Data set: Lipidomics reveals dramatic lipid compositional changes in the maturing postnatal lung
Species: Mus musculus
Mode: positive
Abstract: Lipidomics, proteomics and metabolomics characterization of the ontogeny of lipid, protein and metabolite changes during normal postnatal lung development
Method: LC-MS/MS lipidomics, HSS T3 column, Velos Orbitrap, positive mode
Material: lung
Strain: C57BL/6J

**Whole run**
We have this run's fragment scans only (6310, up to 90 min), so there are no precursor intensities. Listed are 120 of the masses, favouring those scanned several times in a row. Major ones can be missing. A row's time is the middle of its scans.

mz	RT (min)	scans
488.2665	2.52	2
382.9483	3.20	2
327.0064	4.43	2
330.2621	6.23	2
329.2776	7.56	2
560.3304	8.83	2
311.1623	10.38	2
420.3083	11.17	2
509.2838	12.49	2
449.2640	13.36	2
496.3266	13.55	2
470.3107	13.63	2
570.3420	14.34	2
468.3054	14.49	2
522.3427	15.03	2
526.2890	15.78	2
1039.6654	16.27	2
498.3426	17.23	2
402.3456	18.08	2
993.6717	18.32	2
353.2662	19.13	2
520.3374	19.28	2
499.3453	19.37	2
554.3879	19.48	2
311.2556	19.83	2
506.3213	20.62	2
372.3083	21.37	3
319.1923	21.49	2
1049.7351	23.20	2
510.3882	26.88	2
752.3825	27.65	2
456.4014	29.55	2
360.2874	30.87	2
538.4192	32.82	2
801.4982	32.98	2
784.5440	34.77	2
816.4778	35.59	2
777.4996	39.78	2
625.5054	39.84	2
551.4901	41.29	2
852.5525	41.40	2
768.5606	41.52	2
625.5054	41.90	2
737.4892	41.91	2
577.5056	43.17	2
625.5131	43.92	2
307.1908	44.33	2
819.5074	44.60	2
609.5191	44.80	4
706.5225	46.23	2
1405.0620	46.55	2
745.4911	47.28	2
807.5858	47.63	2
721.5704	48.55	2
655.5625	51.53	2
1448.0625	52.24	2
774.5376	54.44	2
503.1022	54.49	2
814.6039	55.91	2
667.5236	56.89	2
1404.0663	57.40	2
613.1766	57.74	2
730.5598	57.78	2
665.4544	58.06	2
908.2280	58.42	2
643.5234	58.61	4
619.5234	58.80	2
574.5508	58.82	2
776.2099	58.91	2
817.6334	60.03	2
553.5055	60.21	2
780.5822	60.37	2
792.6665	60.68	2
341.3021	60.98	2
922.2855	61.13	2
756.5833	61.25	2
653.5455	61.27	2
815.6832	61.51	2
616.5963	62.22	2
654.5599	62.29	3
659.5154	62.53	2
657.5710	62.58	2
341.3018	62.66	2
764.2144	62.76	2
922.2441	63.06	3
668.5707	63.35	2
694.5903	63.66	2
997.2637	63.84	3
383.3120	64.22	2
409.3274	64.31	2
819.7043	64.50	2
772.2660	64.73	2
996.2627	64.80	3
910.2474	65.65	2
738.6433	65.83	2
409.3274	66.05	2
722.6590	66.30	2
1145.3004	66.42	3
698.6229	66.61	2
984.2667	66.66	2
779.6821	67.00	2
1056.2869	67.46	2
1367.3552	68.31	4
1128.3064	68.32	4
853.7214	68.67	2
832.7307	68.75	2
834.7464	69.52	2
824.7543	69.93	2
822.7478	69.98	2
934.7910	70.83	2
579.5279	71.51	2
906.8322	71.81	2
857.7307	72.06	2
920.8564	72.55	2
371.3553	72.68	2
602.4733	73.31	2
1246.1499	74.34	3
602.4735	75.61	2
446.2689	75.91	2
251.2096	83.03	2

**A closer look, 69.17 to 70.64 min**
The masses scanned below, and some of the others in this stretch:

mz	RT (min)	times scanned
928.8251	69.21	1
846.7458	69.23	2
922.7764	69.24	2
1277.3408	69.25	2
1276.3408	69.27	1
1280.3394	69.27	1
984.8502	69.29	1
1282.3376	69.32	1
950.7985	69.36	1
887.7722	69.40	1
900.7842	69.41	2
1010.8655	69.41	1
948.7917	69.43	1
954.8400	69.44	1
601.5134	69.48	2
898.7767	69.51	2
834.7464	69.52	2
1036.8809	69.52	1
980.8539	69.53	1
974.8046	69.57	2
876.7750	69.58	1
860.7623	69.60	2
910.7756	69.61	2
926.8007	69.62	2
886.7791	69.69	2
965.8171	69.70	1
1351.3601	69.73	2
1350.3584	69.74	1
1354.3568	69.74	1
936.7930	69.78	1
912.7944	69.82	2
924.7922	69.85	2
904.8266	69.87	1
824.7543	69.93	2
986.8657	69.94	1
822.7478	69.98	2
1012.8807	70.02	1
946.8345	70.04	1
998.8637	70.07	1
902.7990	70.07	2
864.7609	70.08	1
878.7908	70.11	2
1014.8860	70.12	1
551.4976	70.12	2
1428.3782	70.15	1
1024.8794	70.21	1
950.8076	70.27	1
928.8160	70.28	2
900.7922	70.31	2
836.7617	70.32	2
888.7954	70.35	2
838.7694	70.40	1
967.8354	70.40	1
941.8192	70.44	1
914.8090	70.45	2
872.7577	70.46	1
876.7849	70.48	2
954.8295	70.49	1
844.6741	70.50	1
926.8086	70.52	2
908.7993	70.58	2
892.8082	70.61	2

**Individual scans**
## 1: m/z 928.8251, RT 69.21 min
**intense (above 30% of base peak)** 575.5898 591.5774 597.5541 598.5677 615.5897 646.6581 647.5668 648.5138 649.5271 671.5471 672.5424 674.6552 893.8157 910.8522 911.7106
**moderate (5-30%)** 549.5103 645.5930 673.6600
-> Composition C59H110NO6+; not identified further.

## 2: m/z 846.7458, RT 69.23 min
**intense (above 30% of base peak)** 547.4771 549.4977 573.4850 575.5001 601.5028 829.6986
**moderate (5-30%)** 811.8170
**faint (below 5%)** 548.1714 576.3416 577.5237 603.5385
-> Ion formula probably C53H100NO6+. (p = 0.87). Class: Glycerolipids. A better scan would help confirm this.
Peak assignments: m/z 601.5028 C38H67NO4+•; m/z 575.5001 C37H67O4+; m/z 573.4850 C37H65O4+

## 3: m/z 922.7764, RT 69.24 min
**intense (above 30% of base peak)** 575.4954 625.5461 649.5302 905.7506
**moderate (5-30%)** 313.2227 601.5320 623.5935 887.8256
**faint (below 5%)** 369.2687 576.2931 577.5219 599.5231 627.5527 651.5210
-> C59H104NO6+; most likely C59H100O6 as [M+NH4]+. No structure assigned. (p = 0.89).
Peak assignments: m/z 905.7506 C59H101O6+ (NH3 lost); m/z 623.5935 C40H79O4+; m/z 601.5320 C43H69O+

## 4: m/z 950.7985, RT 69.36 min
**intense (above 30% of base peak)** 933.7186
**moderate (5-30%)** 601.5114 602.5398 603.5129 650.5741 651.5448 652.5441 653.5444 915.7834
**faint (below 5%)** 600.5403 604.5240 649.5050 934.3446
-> Ion formula probably C61H106NO6+. What was isolated is the M+2 isotope of that ion.

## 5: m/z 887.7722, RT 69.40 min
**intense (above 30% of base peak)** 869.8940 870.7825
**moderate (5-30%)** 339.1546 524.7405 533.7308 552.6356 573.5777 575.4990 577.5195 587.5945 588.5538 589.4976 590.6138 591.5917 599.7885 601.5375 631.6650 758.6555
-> Ion formula probably C55H103N2O6+. This ion alone may not settle the call.

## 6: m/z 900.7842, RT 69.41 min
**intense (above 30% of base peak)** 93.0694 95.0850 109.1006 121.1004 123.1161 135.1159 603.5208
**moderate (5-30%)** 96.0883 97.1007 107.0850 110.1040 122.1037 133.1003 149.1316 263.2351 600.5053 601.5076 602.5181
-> Composition C57H104NO6+; not identified further. (p = 0.94) Class: Glycerolipids. What was isolated is the M+2 isotope of that ion.

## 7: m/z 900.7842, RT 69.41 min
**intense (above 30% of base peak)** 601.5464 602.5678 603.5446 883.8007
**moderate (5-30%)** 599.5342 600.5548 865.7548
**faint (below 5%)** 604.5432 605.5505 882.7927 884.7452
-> Ion formula probably C57H104NO6+. What was isolated is the M+2 isotope of that ion.

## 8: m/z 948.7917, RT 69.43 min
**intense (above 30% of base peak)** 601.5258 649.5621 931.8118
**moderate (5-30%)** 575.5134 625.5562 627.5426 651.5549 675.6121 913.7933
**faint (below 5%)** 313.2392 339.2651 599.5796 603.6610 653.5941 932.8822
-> Ion formula probably C61H106NO6+. (p = 0.74).
Peak assignments: m/z 649.5621 C40H75NO5+•; m/z 575.5134 C41H67O+

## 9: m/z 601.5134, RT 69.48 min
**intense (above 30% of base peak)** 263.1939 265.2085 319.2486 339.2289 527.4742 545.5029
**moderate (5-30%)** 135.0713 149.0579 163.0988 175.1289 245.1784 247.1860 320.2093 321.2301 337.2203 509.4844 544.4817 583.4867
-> Ion formula probably C39H69O4+. A better scan would help confirm this. Some main peaks are unassigned, so the spectrum may be mixed.

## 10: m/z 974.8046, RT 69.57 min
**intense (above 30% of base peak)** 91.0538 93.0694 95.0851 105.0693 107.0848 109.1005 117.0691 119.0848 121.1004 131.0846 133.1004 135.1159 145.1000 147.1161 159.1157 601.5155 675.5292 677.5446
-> Level 3: TG 60:9 | C63H104O6 | [M+NH4]+. Only the total of carbons and double bonds is known.
Peak assignments: m/z 677.5446 C45H73O4+; m/z 675.5292 C45H71O4+; m/z 601.5155 C39H69O4+; m/z 159.1157 C12H15+; m/z 147.1161 C11H15+; m/z 145.1000 C11H13+; m/z 135.1159 C10H15+; m/z 133.1004 C10H13+; m/z 131.0846 C10H11+; m/z 121.1004 C9H13+; m/z 119.0848 C9H11+; m/z 117.0691 C9H9+; m/z 109.1005 C8H13+; m/z 107.0848 C8H11+; m/z 105.0693 C8H9+; m/z 95.0851 C7H11+; m/z 93.0694 C7H9+; m/z 91.0538 C7H7+

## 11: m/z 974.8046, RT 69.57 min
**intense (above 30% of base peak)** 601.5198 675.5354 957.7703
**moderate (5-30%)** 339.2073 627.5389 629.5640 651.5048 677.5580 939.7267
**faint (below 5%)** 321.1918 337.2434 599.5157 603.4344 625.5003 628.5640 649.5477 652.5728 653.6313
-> Composition C63H108NO6+; not identified further. A better scan would help confirm this.

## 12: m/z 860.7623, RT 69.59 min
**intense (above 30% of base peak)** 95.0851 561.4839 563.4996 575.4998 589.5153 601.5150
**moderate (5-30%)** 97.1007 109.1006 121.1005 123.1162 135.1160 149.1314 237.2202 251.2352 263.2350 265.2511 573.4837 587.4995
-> Lipid: TG 51:3 (C54H98O6, [M+NH4]+). Sum composition; the individual chains are not resolved.
Peak assignments: m/z 601.5150 C39H69O4+; m/z 589.5153 C38H69O4+; m/z 587.4995 C38H67O4+; m/z 575.4998 C37H67O4+; m/z 573.4837 C37H65O4+; m/z 563.4996 C36H67O4+; m/z 561.4839 C36H65O4+; m/z 265.2511 C18H33O+; m/z 263.2350 C18H31O+; m/z 251.2352 C17H31O+; m/z 237.2202 C16H29O+; m/z 149.1314 C11H17+; m/z 135.1160 C10H15+; m/z 123.1162 C9H15+; m/z 121.1005 C9H13+; m/z 109.1006 C8H13+; m/z 97.1007 C7H13+; m/z 95.0851 C7H11+

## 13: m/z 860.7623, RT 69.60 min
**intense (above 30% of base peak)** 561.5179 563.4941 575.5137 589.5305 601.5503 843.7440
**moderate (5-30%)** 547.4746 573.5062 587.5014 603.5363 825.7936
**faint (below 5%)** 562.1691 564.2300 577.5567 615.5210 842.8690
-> Composition C54H102NO6+; not identified further. A better scan would help confirm this.

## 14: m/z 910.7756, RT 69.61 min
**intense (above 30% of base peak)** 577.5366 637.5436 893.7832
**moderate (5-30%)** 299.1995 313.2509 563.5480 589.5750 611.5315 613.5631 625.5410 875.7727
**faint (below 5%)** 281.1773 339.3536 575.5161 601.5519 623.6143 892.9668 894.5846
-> Ion formula probably C58H104NO6+. A better scan would help confirm this.

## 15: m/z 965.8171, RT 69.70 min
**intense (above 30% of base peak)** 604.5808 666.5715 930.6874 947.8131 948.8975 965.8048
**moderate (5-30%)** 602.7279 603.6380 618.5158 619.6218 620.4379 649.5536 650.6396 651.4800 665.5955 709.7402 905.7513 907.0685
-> Ion formula probably C61H109N2O6+. This ion alone may not settle the call. (p = 0.50).
Peak assignments: m/z 947.8131 C61H107N2O5+ (H2O lost); m/z 905.7513 C59H101O6+ (C2H8N2 lost); m/z 709.7402 C47H97O3+; m/z 665.5955 C44H77N2O2+; m/z 651.4800 C41H65NO5+•; m/z 650.6396 C42H84NO3+; m/z 649.5536 C44H73O3+; m/z 618.5158 C39H70O5+•; m/z 604.5808 C43H74N+; m/z 603.6380 C42H83O+

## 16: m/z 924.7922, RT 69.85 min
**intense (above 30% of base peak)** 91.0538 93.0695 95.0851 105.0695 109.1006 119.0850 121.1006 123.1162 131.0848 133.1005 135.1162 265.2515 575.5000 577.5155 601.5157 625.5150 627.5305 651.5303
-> [M+NH4]+ of TG 56:6, C59H102O6 (rule-based lipid annotation).
Peak assignments: m/z 651.5303 C43H71O4+; m/z 627.5305 C41H71O4+; m/z 625.5150 C41H69O4+; m/z 601.5157 C39H69O4+; m/z 577.5155 C37H69O4+; m/z 575.5000 C37H67O4+; m/z 265.2515 C18H33O+; m/z 135.1162 C10H15+; m/z 133.1005 C10H13+; m/z 131.0848 C10H11+; m/z 123.1162 C9H15+; m/z 121.1006 C9H13+; m/z 119.0850 C9H11+; m/z 109.1006 C8H13+; m/z 105.0695 C8H9+; m/z 95.0851 C7H11+; m/z 93.0695 C7H9+; m/z 91.0538 C7H7+

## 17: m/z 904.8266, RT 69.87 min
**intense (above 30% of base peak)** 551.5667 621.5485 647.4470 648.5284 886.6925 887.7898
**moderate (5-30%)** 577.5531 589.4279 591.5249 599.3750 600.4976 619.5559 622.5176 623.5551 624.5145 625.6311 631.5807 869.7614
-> Ion formula probably C57H110NO6+.

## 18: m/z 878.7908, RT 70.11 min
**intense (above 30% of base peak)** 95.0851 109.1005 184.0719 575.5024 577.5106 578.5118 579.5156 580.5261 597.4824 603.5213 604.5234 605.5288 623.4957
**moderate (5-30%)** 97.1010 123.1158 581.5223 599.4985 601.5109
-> Fragments with one fitting formula: 123.1158 C9H15+, 109.1005 C8H13+, 97.1010 C7H13+, 95.0851 C7H11+.

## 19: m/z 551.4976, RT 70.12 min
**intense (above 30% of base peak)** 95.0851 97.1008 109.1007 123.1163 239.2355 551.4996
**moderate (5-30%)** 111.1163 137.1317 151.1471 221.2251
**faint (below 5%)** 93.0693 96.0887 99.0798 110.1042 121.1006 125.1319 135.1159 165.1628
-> Composition C35H67O4+; not identified further. (p = 1.00). Class: Glycerolipids.
Peak assignments: m/z 551.4996 C35H67O4+ (precursor); m/z 239.2355 C16H31O+; m/z 221.2251 C16H29+; m/z 165.1628 C12H21+; m/z 151.1471 C11H19+; m/z 137.1317 C10H17+; m/z 125.1319 C9H17+; m/z 123.1163 C9H15+; m/z 121.1006 C9H13+; m/z 111.1163 C8H15+; m/z 109.1007 C8H13+; m/z 97.1008 C7H13+; m/z 95.0851 C7H11+

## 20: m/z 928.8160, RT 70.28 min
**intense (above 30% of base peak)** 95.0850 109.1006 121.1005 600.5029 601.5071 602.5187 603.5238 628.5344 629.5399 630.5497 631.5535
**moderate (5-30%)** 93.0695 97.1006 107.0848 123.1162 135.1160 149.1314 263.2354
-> Fragments with one fitting formula: 149.1314 C11H17+, 135.1160 C10H15+, 123.1162 C9H15+, 121.1005 C9H13+, 109.1006 C8H13+, 107.0848 C8H11+, 97.1006 C7H13+, 95.0850 C7H11+, 93.0695 C7H9+.

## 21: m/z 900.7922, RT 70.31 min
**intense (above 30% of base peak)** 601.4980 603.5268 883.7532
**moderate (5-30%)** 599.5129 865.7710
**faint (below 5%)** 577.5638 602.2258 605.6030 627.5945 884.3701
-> Ion formula probably C57H106NO6+.

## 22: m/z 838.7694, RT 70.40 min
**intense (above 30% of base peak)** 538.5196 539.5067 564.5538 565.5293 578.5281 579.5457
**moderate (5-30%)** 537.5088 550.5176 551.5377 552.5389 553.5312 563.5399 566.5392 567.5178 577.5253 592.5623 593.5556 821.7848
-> Composition C52H102NO6+; not identified further. What was isolated is the M+2 isotope of that ion.

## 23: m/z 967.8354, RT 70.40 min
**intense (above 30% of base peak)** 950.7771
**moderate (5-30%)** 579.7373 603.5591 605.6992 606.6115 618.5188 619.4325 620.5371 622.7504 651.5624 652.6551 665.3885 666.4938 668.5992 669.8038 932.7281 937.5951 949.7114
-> Ion formula probably C61H111N2O6+. This ion alone may not settle the call. Some main peaks are unassigned, so the spectrum may be mixed.

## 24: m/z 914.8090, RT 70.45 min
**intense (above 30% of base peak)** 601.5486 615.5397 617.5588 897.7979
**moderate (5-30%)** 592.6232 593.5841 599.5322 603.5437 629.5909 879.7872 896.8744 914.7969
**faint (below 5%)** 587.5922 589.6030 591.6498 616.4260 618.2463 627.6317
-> Composition C58H108NO6+; not identified further.

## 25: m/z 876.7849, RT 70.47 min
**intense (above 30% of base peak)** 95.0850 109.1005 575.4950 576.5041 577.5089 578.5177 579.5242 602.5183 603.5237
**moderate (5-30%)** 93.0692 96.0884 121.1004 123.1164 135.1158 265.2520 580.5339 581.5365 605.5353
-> Fragments with one fitting formula: 135.1158 C10H15+, 123.1164 C9H15+, 121.1004 C9H13+, 109.1005 C8H13+, 95.0850 C7H11+, 93.0692 C7H9+.

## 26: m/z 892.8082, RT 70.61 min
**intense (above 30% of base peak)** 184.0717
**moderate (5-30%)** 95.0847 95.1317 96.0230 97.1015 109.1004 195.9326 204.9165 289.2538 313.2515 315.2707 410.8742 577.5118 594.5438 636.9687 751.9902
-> Fragments with one fitting formula: 109.1004 C8H13+, 95.0847 C7H11+.

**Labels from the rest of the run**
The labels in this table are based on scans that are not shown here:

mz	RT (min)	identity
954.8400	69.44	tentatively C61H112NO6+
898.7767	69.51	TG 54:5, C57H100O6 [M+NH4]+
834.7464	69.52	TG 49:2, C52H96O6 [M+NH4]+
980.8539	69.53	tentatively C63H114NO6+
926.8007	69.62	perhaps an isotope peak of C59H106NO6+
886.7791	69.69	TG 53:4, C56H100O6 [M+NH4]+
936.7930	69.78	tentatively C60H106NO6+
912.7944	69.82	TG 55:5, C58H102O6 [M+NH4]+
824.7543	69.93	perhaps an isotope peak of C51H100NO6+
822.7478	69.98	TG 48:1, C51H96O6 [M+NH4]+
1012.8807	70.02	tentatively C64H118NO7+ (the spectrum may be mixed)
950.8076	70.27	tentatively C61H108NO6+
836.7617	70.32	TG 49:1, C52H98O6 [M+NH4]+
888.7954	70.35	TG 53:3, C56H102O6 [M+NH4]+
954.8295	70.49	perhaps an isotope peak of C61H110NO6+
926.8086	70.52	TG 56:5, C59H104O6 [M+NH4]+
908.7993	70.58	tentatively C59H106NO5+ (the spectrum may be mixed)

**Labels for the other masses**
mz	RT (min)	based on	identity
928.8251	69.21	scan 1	probably C59H110NO6+
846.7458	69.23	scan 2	tentatively C53H100NO6+
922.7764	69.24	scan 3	probably C59H100O6 [M+NH4]+
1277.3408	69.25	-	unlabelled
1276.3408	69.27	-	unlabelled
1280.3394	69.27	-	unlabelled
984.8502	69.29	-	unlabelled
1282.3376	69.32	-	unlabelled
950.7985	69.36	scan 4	perhaps an isotope peak of C61H106NO6+
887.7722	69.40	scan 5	tentatively C55H103N2O6+
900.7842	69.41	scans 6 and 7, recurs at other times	perhaps an isotope peak of C57H104NO6+ (perhaps background, or a peak's tail)
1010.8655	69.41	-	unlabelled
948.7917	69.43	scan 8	tentatively C61H106NO6+
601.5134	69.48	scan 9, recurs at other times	tentatively C39H69O4+ (the spectrum may be mixed) (perhaps background, or a peak's tail)
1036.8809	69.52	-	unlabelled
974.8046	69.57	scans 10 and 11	TG 60:9, C63H104O6 [M+NH4]+
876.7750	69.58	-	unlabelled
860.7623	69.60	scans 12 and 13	TG 51:3, C54H98O6 [M+NH4]+
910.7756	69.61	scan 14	tentatively C58H104NO6+
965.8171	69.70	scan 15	tentatively C61H109N2O6+
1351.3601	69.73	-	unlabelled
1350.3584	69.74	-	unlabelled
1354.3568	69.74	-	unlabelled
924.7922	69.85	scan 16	TG 56:6, C59H102O6 [M+NH4]+
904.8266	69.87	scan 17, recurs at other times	tentatively C57H110NO6+ (perhaps background, or a peak's tail)
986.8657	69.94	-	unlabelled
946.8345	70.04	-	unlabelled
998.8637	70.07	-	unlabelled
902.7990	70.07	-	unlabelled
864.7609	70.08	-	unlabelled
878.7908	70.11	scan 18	unlabelled
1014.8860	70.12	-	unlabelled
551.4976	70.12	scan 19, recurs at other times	C35H67O4+ (perhaps background, or a peak's tail)
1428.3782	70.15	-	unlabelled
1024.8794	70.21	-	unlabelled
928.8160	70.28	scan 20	unlabelled
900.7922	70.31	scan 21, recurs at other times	tentatively C57H106NO6+ (perhaps background, or a peak's tail)
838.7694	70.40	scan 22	perhaps an isotope peak of C52H102NO6+
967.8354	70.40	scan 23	tentatively C61H111N2O6+ (the spectrum may be mixed)
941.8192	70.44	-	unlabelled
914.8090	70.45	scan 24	probably C58H108NO6+
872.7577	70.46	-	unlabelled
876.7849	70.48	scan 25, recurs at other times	unlabelled (perhaps background, or a peak's tail)
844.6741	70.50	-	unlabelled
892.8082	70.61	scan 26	unlabelled